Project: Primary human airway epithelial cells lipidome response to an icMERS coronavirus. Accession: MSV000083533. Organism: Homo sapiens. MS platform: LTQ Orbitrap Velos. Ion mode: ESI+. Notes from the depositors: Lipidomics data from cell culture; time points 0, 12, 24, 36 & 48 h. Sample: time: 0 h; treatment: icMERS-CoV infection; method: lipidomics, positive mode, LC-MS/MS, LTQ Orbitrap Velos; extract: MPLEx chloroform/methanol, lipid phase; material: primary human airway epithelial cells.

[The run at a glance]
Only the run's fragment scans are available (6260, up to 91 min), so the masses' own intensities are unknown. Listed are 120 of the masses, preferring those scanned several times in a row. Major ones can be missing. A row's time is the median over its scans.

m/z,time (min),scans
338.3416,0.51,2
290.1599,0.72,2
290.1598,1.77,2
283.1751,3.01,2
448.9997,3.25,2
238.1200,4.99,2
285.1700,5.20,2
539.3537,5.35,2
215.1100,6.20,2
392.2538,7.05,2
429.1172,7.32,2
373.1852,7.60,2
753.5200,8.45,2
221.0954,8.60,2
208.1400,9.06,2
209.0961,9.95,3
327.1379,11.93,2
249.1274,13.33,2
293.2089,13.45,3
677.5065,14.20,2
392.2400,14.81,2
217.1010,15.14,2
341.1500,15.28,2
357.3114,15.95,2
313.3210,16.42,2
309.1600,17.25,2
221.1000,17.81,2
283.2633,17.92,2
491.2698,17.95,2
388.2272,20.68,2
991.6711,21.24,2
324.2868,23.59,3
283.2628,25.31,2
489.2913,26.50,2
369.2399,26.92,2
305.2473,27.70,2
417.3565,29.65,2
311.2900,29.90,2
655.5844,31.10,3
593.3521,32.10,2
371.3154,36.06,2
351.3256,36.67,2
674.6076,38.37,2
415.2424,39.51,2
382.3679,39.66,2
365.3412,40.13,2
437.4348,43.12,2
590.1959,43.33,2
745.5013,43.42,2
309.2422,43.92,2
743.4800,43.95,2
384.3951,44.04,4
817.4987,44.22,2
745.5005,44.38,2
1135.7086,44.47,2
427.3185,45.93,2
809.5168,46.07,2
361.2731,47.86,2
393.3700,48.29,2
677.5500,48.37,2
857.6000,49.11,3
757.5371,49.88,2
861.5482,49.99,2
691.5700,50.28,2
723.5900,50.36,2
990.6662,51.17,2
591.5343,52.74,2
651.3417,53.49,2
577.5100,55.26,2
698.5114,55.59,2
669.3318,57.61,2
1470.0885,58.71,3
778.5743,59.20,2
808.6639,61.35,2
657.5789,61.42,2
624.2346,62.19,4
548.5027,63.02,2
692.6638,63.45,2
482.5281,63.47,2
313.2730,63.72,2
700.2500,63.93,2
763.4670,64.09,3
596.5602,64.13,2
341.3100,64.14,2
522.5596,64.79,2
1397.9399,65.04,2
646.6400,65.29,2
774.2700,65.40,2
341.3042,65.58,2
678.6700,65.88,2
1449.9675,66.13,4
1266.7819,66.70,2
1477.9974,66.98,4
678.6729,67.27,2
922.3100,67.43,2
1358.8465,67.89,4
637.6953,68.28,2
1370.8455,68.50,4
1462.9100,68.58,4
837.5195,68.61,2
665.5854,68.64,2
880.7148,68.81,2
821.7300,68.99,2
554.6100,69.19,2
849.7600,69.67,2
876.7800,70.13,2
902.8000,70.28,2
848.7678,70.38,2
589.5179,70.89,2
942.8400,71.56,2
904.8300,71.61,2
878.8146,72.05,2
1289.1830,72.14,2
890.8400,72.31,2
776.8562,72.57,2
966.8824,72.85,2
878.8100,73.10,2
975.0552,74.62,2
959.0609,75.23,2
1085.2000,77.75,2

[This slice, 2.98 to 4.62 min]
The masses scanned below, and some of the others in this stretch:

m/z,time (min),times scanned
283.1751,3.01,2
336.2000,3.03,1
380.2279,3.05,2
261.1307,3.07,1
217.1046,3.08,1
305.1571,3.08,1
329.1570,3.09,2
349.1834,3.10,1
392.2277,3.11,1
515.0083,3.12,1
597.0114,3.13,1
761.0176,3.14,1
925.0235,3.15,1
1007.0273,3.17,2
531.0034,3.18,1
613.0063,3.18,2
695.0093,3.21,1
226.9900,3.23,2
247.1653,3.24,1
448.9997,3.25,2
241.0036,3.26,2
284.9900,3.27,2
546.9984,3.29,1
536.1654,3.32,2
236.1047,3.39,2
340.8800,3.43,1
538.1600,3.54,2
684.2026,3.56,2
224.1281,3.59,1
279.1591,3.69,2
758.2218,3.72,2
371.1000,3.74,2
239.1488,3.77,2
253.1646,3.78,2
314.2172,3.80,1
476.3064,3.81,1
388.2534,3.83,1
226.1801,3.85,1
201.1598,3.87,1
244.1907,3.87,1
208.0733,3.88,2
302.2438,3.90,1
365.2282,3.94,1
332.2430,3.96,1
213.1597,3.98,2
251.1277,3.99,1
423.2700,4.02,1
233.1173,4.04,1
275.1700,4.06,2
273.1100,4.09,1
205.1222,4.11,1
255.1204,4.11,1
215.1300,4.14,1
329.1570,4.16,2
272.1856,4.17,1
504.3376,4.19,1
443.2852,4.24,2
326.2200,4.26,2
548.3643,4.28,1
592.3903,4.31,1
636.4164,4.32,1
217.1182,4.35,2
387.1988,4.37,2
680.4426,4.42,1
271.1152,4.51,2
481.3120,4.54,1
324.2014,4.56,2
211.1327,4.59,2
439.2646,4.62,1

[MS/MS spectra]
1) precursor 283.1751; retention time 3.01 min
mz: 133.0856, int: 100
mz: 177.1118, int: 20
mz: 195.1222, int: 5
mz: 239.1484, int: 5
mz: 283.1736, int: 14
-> [M+H]+ of C12H26O7: Hexaethylene glycol, OCCOCCOCCOCCOCCOCCO. Confidence 0.96. Likely class: Organooxygen compounds.
Chance of each structure for C12H26O7 [M+H]+: Hexaethylene glycol, OCCOCCOCCOCCOCCOCCO (0.96); none of these (0.04)
Fragment ions: 133.0856: C6H13O3+ (piece *CCOCCOCCO); 177.1118: C8H17O4+ (piece *CCOCCOCCOCCO); 195.1222: C8H19O5+ (piece *OCCOCCOCCOCCO); 239.1484: C10H23O6+ (C2H4O lost); 283.1736: C12H27O7+ precursor

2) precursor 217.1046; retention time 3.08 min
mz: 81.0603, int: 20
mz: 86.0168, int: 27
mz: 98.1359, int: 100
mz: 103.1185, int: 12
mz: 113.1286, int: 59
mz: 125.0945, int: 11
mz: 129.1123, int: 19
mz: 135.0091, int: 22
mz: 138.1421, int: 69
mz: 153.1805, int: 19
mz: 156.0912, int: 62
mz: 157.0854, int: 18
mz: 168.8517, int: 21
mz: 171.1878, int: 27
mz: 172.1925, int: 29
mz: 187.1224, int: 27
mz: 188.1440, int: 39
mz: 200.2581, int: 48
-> Low-mass fragments fit 129.1123 C5H13N4+.

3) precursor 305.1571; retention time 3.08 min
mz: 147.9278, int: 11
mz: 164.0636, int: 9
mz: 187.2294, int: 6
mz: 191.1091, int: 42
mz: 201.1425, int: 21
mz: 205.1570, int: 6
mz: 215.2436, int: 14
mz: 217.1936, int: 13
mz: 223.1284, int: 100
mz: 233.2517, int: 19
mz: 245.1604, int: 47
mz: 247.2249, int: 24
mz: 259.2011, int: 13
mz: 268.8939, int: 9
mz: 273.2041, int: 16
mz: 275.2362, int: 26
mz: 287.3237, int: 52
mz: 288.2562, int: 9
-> Elutes with scan 1, and together they fit one molecule, C12H26O7, as [M+H]+ there and [M+Na]+ here. That would make the ion C12H26NaO7+.

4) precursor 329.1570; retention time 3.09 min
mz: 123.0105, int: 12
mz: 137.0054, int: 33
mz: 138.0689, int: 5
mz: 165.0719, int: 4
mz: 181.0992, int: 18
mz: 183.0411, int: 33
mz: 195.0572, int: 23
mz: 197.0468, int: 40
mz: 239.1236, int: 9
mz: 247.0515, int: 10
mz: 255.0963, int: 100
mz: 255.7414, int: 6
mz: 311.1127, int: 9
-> Ion formula probably C14H26NaO7+. This scan alone may not settle the call. Some main peaks are unassigned, so the spectrum may be mixed.

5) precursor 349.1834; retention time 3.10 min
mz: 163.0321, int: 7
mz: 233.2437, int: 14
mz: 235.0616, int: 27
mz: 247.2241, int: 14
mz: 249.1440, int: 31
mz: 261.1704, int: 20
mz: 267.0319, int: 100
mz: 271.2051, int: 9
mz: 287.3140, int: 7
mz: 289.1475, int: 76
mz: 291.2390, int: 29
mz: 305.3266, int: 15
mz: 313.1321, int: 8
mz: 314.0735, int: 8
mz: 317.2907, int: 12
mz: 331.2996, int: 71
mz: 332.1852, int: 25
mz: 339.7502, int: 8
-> Ion formula probably C14H30NaO8+. Another ion of the same compound would help confirm this. Some main peaks are unassigned, so the spectrum may be mixed.

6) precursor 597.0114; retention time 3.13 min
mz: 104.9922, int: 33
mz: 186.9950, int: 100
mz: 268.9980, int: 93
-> Reads as salt cluster ion (C14H21O14Na8+). Confidence 0.94.

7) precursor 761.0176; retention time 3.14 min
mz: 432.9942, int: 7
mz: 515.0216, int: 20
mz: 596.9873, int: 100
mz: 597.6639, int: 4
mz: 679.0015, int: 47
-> Reads as salt cluster ion (C18H27O18Na10+). This scan alone may not settle the call. Confidence 0.84.

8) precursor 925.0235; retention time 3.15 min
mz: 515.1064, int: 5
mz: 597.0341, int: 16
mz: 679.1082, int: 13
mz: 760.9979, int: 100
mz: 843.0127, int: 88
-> Reads as salt cluster ion (C22H33O22Na12+). This scan alone may not settle the call. Confidence 0.84.

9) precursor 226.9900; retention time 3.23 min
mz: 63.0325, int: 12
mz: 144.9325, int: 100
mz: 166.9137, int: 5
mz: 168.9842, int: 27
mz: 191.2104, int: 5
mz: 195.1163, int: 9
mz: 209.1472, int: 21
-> Likely inorganic or metal-containing ion. This scan alone may not settle the call. Confidence 0.78.

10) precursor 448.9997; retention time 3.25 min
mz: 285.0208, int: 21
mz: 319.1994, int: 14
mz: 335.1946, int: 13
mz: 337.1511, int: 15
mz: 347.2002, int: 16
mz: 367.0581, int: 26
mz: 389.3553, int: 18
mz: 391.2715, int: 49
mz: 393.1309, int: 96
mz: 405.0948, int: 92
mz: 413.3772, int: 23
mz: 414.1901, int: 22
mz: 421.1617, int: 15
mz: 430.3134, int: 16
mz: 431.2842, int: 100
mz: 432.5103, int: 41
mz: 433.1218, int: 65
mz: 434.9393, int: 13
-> Likely inorganic or metal-containing ion. This scan alone may not settle the call. Confidence 0.78.

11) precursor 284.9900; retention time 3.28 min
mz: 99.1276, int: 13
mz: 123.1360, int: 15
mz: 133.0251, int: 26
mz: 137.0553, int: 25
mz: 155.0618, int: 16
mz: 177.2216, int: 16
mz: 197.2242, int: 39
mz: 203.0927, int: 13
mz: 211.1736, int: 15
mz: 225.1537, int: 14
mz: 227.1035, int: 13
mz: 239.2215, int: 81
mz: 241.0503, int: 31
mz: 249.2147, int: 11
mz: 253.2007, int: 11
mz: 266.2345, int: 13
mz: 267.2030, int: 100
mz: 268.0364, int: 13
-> Likely inorganic or metal-containing ion. This scan alone may not settle the call. Confidence 0.77.

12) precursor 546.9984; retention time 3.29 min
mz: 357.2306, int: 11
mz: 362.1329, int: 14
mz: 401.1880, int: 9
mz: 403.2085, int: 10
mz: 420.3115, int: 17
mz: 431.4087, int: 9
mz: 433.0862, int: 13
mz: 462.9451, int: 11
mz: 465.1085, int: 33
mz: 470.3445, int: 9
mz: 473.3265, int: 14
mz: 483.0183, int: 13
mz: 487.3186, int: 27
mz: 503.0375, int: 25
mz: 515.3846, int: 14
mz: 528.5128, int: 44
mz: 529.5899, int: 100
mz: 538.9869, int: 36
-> Likely inorganic or metal-containing ion. This scan alone may not settle the call. Confidence 0.69.

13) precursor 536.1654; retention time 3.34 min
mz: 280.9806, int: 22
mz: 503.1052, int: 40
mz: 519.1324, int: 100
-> Likely siloxane background ion. This scan alone may not settle the call. Confidence 0.93.

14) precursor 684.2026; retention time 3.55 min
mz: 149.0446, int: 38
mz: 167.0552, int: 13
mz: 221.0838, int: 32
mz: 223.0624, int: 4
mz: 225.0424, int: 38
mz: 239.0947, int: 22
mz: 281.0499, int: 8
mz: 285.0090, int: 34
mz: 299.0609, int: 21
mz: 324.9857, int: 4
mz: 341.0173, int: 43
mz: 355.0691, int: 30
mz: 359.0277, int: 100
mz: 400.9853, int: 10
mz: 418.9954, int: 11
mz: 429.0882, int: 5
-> Likely siloxane background ion. Confidence 0.95.

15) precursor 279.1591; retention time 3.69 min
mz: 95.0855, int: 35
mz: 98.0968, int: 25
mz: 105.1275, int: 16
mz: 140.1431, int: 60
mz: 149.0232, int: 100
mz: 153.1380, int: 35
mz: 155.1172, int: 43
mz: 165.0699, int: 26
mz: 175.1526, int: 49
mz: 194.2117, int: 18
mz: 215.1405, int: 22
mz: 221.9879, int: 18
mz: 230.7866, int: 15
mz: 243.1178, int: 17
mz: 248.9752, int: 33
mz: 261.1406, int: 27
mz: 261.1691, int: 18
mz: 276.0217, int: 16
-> C16H23O4+; most likely C16H22O4 as [M+H]+. No structure assigned.

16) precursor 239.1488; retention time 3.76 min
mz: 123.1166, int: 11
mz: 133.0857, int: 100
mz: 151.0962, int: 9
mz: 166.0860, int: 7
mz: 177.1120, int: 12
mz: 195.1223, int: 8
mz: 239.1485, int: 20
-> [M+H]+ of C10H22O6; best candidate, uncertain: pentaethylene glycol, OCCOCCOCCOCCOCCO. Confidence 0.69. Likely class: Organooxygen compounds.
Chance of each structure for C10H22O6 [M+H]+: pentaethylene glycol, OCCOCCOCCOCCOCCO (0.69); none of these (0.31)
Fragment ions: 123.1166: C9H15+; 133.0857: C6H13O3+; 151.0962: C6H15O4+ (C4H8O2 lost); 177.1120: C8H17O4+ (C2H6O2 lost); 195.1223: C8H19O5+ (C2H4O lost); 239.1485: C10H23O6+ precursor

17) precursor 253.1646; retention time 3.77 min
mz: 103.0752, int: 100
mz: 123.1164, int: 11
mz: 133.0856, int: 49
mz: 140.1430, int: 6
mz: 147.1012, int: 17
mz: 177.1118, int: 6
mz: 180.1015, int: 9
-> [M+H]+ of C11H24O6; best candidate, uncertain: 2,5,8,11,14-Pentaoxahexadecan-16-ol, COCCOCCOCCOCCOCCO. Confidence 0.61.
Chance of each structure for C11H24O6 [M+H]+: 2,5,8,11,14-Pentaoxahexadecan-16-ol, COCCOCCOCCOCCOCCO (0.61); none of these (0.39)
Fragment ions: 103.0752: C5H11O2+; 123.1164: C9H15+; 133.0856: C6H13O3+; 147.1012: C7H15O3+; 177.1118: C8H17O4+ (C3H8O2 lost)

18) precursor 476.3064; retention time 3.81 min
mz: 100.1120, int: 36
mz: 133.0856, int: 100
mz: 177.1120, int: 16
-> The ion is C20H46NO11+. Confidence 0.99. Likely class: Organooxygen compounds.
Fragment ions: 133.0856: C6H13O3+; 177.1120: C8H17O4+

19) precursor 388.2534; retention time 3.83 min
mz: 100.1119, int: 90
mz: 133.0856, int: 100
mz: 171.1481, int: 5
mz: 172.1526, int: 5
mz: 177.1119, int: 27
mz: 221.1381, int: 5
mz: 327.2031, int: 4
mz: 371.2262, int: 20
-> The ion is C16H38NO9+. Confidence 1.00.
Fragment ions: 133.0856: C6H13O3+; 177.1119: C8H17O4+; 327.2031: C14H31O8+ (C2H7NO lost); 371.2262: C16H35O9+ (NH3 lost)

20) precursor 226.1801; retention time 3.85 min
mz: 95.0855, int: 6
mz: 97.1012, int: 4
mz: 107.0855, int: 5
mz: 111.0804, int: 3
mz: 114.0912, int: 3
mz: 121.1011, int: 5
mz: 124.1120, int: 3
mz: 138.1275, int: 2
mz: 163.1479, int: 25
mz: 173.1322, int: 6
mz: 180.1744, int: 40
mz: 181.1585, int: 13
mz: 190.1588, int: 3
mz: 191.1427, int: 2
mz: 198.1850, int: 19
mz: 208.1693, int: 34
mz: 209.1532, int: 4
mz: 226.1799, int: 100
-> The ion is C13H24NO2+. Confidence 1.00.
Fragment ions: 95.0855: C7H11+; 97.1012: C7H13+; 107.0855: C8H11+; 111.0804: C7H11O+; 114.0912: C6H12NO+; 121.1011: C9H13+; 124.1120: C8H14N+; 138.1275: C9H16N+ (C4H8O2 lost); 163.1479: C12H19+ (CH5NO2 lost); 173.1322: C13H17+ (2 H2O + NH3 lost); 180.1744: C12H22N+ (CH2O2 lost); 181.1585: C12H21O+ (CH3NO lost); 190.1588: C13H20N+ (2 H2O lost); 191.1427: C13H19O+ (H2O + NH3 lost); 198.1850: C12H24NO+ (CO lost); 208.1693: C13H22NO+ (H2O lost); 209.1532: C13H21O2+ (NH3 lost); 226.1799: C13H24NO2+ precursor

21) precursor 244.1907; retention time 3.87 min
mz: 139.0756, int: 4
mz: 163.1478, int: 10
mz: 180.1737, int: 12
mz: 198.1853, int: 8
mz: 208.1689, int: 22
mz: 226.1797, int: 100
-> C13H26NO3+; most likely C13H25NO3 as [M+H]+. No structure assigned. Confidence 0.97.
Chance of each structure for C13H25NO3 [M+H]+: 13-amino-13-oxotridecanoic acid, NC(=O)CCCCCCCCCCCC(=O)O (in silico) (0.08); N-Undecanoylglycine, CCCCCCCCCCC(=O)NCC(=O)O (0.05); NCCCC(=O)CCCCCCCCC(=O)O (in silico) (0.04); none of these (0.83)
Fragment ions: 163.1478: C12H19+; 180.1737: C12H22N+ (CH2O2 + H2O lost); 198.1853: C12H24NO+ (CH2O2 lost); 208.1689: C13H22NO+ (2 H2O lost); 226.1797: C13H24NO2+ (H2O lost)

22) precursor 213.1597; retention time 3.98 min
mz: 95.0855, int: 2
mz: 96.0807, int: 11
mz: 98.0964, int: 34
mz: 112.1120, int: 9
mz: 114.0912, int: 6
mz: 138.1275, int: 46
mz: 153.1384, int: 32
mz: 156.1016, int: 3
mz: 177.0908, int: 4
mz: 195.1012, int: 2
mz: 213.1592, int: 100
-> Ion formula probably C11H21N2O2+. Confidence 0.73.
Fragment ions: 95.0855: C7H11+; 96.0807: C6H10N+; 98.0964: C6H12N+; 112.1120: C7H14N+; 114.0912: C6H12NO+ (C5H9NO lost); 138.1275: C9H16N+ (C2H5NO2 lost); 153.1384: C9H17N2+ (C2H4O2 lost); 156.1016: C8H14NO2+ (C3H7N lost); 213.1592: C11H21N2O2+ precursor

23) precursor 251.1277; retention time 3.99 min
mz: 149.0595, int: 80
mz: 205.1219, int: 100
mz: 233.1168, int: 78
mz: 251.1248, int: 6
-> C14H19O4+; most likely C14H18O4 as [M+H]+. No structure assigned. Confidence 1.00.
Chance of each structure for C14H18O4 [M+H]+: 5-(4-ethoxyphenyl)-3-methyl-5-oxopentanoic acid, CCOc1ccc(C(=O)CC(C)CC(=O)O)cc1 (0.22); 6-(4-ethoxyphenyl)-6-oxohexanoic acid, CCOc1ccc(C(=O)CCCCC(=O)O)cc1 (0.17); none of these (0.61)
Fragment ions: 149.0595: C9H9O2+; 205.1219: C13H17O2+ (CH2O2 lost); 233.1168: C14H17O3+ (H2O lost); 251.1248: C14H19O4+ precursor

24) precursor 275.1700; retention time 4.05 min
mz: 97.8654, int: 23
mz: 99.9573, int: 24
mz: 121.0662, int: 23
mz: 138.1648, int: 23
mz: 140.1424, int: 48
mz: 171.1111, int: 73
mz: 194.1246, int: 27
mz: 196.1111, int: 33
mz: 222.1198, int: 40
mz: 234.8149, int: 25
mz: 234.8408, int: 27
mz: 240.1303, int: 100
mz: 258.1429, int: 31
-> Losses from the precursor: NH3 to 258.1429. Low-mass fragments fit 140.1424 C9H18N+.

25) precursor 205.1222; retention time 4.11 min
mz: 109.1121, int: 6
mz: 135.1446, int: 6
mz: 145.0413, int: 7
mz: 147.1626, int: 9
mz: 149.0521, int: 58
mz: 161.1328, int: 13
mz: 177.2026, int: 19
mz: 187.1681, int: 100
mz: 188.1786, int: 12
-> Losses from the precursor: CO2 to 161.1328. Low-mass fragments fit 161.1328 C12H17+.

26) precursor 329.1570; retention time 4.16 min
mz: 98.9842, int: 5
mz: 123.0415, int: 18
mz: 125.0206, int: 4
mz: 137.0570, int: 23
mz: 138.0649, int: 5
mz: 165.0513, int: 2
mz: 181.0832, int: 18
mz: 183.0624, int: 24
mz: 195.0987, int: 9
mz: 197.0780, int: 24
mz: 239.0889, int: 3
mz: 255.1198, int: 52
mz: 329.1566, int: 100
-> Ion formula probably C14H26NaO7+. This scan alone may not settle the call. Confidence 0.61.
Fragment ions: 123.0415: C5H8NaO2+; 125.0206: C4H6NaO3+; 137.0570: C6H10NaO2+; 165.0513: C7H10NaO3+; 181.0832: C8H14NaO3+; 183.0624: C7H12NaO4+; 195.0987: C9H16NaO3+; 197.0780: C8H14NaO4+; 239.0889: C10H16NaO5+ (C4H10O2 lost); 255.1198: C11H20NaO5+ (C3H6O2 lost); 329.1566: C14H26NaO7+ precursor

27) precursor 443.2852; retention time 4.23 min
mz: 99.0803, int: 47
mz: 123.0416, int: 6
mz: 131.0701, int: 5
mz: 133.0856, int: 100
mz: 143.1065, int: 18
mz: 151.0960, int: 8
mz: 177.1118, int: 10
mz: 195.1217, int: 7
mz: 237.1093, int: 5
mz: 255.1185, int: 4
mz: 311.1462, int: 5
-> C20H43O10+; most likely C20H42O10 as [M+H]+. No structure assigned. Confidence 0.76.
Chance of each structure for C20H42O10 [M+H]+: OCCOCCOCCOCCOCCCCOCCOCCOCCOCCO (0.19); none of these (0.81)
Fragment ions: 99.0803: C6H11O+; 131.0701: C6H11O3+; 133.0856: C6H13O3+; 143.1065: C8H15O2+; 151.0960: C6H15O4+; 177.1118: C8H17O4+; 195.1217: C8H19O5+

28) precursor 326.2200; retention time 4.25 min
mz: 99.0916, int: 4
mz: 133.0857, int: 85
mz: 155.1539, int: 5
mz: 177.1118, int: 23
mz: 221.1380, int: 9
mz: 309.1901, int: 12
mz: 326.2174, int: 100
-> Candidate ion formulas, none certain: C15H28N5O3+, score 0.55; C18H29N3NaO+, score 0.12. If right, neutral C15H27N5O3, [M+H]+. Under C15H28N5O3+: peaks explained: 309.1901 C15H25N4O3+, 155.1539 C9H19N2+, 99.0916 C5H11N2+.

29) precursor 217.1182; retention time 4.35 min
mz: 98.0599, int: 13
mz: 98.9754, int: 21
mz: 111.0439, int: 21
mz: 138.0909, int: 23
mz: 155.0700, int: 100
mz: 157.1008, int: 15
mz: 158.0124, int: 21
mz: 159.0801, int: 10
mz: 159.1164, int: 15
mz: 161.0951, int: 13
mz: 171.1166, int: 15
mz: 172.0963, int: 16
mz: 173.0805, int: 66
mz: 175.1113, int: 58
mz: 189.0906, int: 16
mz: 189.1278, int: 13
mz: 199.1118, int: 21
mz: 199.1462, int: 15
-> Losses from the precursor: CH3NO to 172.0963.

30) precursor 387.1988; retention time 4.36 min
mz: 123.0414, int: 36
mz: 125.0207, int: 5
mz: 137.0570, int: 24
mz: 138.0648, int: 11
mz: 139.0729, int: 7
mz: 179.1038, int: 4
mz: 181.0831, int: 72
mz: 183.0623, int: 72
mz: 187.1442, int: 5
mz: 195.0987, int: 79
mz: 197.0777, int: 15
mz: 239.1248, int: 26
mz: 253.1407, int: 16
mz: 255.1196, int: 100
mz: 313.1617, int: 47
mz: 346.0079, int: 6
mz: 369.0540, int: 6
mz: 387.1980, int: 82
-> C17H32NaO8+; most likely C17H32O8 as [M+Na]+. No structure assigned. Confidence 0.86.
Fragment ions: 123.0414: C5H8NaO2+; 125.0207: C4H6NaO3+; 137.0570: C6H10NaO2+; 139.0729: C6H12NaO2+; 179.1038: C9H16NaO2+; 181.0831: C8H14NaO3+; 183.0623: C7H12NaO4+; 195.0987: C9H16NaO3+; 197.0777: C8H14NaO4+; 239.1248: C11H20NaO4+; 253.1407: C12H22NaO4+; 255.1196: C11H20NaO5+; 313.1617: C14H26NaO6+ (C3H6O2 lost); 387.1980: C17H32NaO8+ precursor

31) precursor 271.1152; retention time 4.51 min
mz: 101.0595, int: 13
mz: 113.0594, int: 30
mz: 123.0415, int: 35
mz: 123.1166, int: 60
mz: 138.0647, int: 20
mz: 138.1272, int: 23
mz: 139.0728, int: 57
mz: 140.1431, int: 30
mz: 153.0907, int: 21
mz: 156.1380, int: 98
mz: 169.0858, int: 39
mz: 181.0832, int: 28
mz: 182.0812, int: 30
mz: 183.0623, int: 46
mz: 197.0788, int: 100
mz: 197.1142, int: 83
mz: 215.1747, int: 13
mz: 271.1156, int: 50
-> Ion formula probably C11H20NaO6+. This spectrum alone may not be enough to confirm it. Confidence 0.64.
Fragment ions: 101.0595: C5H9O2+; 113.0594: C6H9O2+; 123.0415: C5H8NaO2+; 123.1166: C9H15+; 139.0728: C6H12NaO2+; 153.0907: C9H13O2+; 169.0858: C9H13O3+; 181.0832: C8H14NaO3+ (C3H6O3 lost); 183.0623: C7H12NaO4+ (C4H8O2 lost); 197.0788: C8H14NaO4+ (C3H6O2 lost); 197.1142: C9H18NaO3+ (C2H2O3 lost); 271.1156: C11H20NaO6+ precursor

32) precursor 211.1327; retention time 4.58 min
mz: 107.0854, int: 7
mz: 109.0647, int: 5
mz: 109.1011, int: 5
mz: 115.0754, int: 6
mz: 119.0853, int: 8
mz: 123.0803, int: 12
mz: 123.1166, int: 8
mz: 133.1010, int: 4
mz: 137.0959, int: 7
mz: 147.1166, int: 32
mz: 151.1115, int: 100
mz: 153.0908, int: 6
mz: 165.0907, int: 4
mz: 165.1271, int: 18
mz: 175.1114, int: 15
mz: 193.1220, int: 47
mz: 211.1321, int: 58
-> C12H19O3+; most likely C12H18O3 as [M+H]+. No structure assigned. Confidence 0.85.
Fragment ions: 107.0854: C8H11+; 109.0647: C7H9O+; 109.1011: C8H13+; 115.0754: C6H11O2+ (C6H8O lost); 119.0853: C9H11+ (C3H8O3 lost); 123.0803: C8H11O+ (C4H8O2 lost); 123.1166: C9H15+ (C3H4O3 lost); 133.1010: C10H13+ (C2H6O3 lost); 137.0959: C9H13O+ (C3H6O2 lost); 147.1166: C11H15+ (CH2O2 + H2O lost); 151.1115: C10H15O+ (C2H4O2 lost); 153.0908: C9H13O2+ (C3H6O lost); 165.0907: C10H13O2+ (C2H6O lost); 165.1271: C11H17O+ (CH2O2 lost); 175.1114: C12H15O+ (2 H2O lost); 193.1220: C12H17O2+ (H2O lost); 211.1321: C12H19O3+ precursor

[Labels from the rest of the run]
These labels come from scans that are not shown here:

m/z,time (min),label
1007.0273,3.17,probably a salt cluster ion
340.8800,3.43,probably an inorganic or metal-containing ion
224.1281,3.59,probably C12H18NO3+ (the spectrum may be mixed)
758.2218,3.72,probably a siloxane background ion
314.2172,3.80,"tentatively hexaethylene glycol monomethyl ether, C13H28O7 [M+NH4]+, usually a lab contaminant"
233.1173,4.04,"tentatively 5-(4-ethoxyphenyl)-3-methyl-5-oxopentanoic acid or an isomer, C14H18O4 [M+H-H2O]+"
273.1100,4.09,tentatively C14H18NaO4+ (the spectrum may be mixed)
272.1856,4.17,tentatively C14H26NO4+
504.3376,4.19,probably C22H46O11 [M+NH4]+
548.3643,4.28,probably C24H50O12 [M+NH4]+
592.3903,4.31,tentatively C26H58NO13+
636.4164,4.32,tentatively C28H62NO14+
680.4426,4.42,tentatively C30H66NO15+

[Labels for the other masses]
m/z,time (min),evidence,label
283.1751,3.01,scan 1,"Hexaethylene glycol, C12H26O7 [M+H]+, usually a lab contaminant"
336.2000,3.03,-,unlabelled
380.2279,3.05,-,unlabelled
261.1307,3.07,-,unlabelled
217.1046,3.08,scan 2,unlabelled
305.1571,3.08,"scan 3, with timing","probably [M+Na]+ of the molecule that gives 283.1751 (Hexaethylene glycol), usually a lab contaminant"
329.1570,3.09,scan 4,tentatively C14H26NaO7+ (the spectrum may be mixed)
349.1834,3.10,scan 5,tentatively C14H30NaO8+ (the spectrum may be mixed)
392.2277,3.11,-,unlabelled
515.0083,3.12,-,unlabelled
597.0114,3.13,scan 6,probably a salt cluster ion
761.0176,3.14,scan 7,probably a salt cluster ion
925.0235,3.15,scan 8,probably a salt cluster ion
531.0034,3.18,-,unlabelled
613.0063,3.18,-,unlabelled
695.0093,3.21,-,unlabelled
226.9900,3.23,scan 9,probably an inorganic or metal-containing ion
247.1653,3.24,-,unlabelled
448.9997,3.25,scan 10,probably an inorganic or metal-containing ion
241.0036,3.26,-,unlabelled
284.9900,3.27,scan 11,probably an inorganic or metal-containing ion
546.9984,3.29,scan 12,probably an inorganic or metal-containing ion
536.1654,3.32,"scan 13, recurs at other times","probably a siloxane background ion (perhaps background, or a peak's tail)"
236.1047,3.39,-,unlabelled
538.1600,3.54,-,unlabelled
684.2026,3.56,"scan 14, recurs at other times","probably a siloxane background ion (perhaps background, or a peak's tail)"
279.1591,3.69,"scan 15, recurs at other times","probably C16H22O4 [M+H]+ (perhaps background, or a peak's tail)"
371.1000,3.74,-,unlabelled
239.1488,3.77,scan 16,"tentatively pentaethylene glycol, C10H22O6 [M+H]+, usually a lab contaminant"
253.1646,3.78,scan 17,"tentatively 2,5,8,11,14-Pentaoxahexadecan-16-ol, C11H24O6 [M+H]+, usually a lab contaminant"
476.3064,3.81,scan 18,C20H46NO11+
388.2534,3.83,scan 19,C16H38NO9+
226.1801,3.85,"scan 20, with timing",probably [M+H-H2O]+ of the molecule that gives 244.1907 (C13H25NO3)
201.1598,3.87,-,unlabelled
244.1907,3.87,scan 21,probably C13H25NO3 [M+H]+
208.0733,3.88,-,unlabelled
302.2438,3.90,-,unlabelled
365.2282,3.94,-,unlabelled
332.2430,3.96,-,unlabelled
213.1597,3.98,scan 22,tentatively C11H21N2O2+
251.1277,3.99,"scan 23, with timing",probably [M+H]+ of the molecule that gives 233.1173 (C14H18O4)
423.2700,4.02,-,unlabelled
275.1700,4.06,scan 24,unlabelled
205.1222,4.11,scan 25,unlabelled
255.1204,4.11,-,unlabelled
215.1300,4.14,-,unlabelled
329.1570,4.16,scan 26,tentatively C14H26NaO7+
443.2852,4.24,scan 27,probably C20H42O10 [M+H]+
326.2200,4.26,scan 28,unlabelled
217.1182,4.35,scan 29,unlabelled
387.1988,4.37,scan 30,probably C17H32O8 [M+Na]+
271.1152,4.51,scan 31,tentatively C11H20NaO6+
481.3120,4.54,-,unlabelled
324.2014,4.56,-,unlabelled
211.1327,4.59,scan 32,probably C12H18O3 [M+H]+
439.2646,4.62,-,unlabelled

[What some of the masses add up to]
- At 3.01 min, 2 masses probably come from one molecule, Hexaethylene glycol (C12H26O7), usually a lab contaminant: 283.1751 [M+H]+ and 305.1571 [M+Na]+.
- At 3.87 min, 2 masses probably come from one molecule, C13H25NO3: 244.1907 [M+H]+ and 226.1801 [M+H-H2O]+.
- At 4.04 min, 2 masses probably come from one molecule, tentatively 5-(4-ethoxyphenyl)-3-methyl-5-oxopentanoic acid or an isomer (C14H18O4): 233.1173 [M+H-H2O]+ and 251.1277 [M+H]+.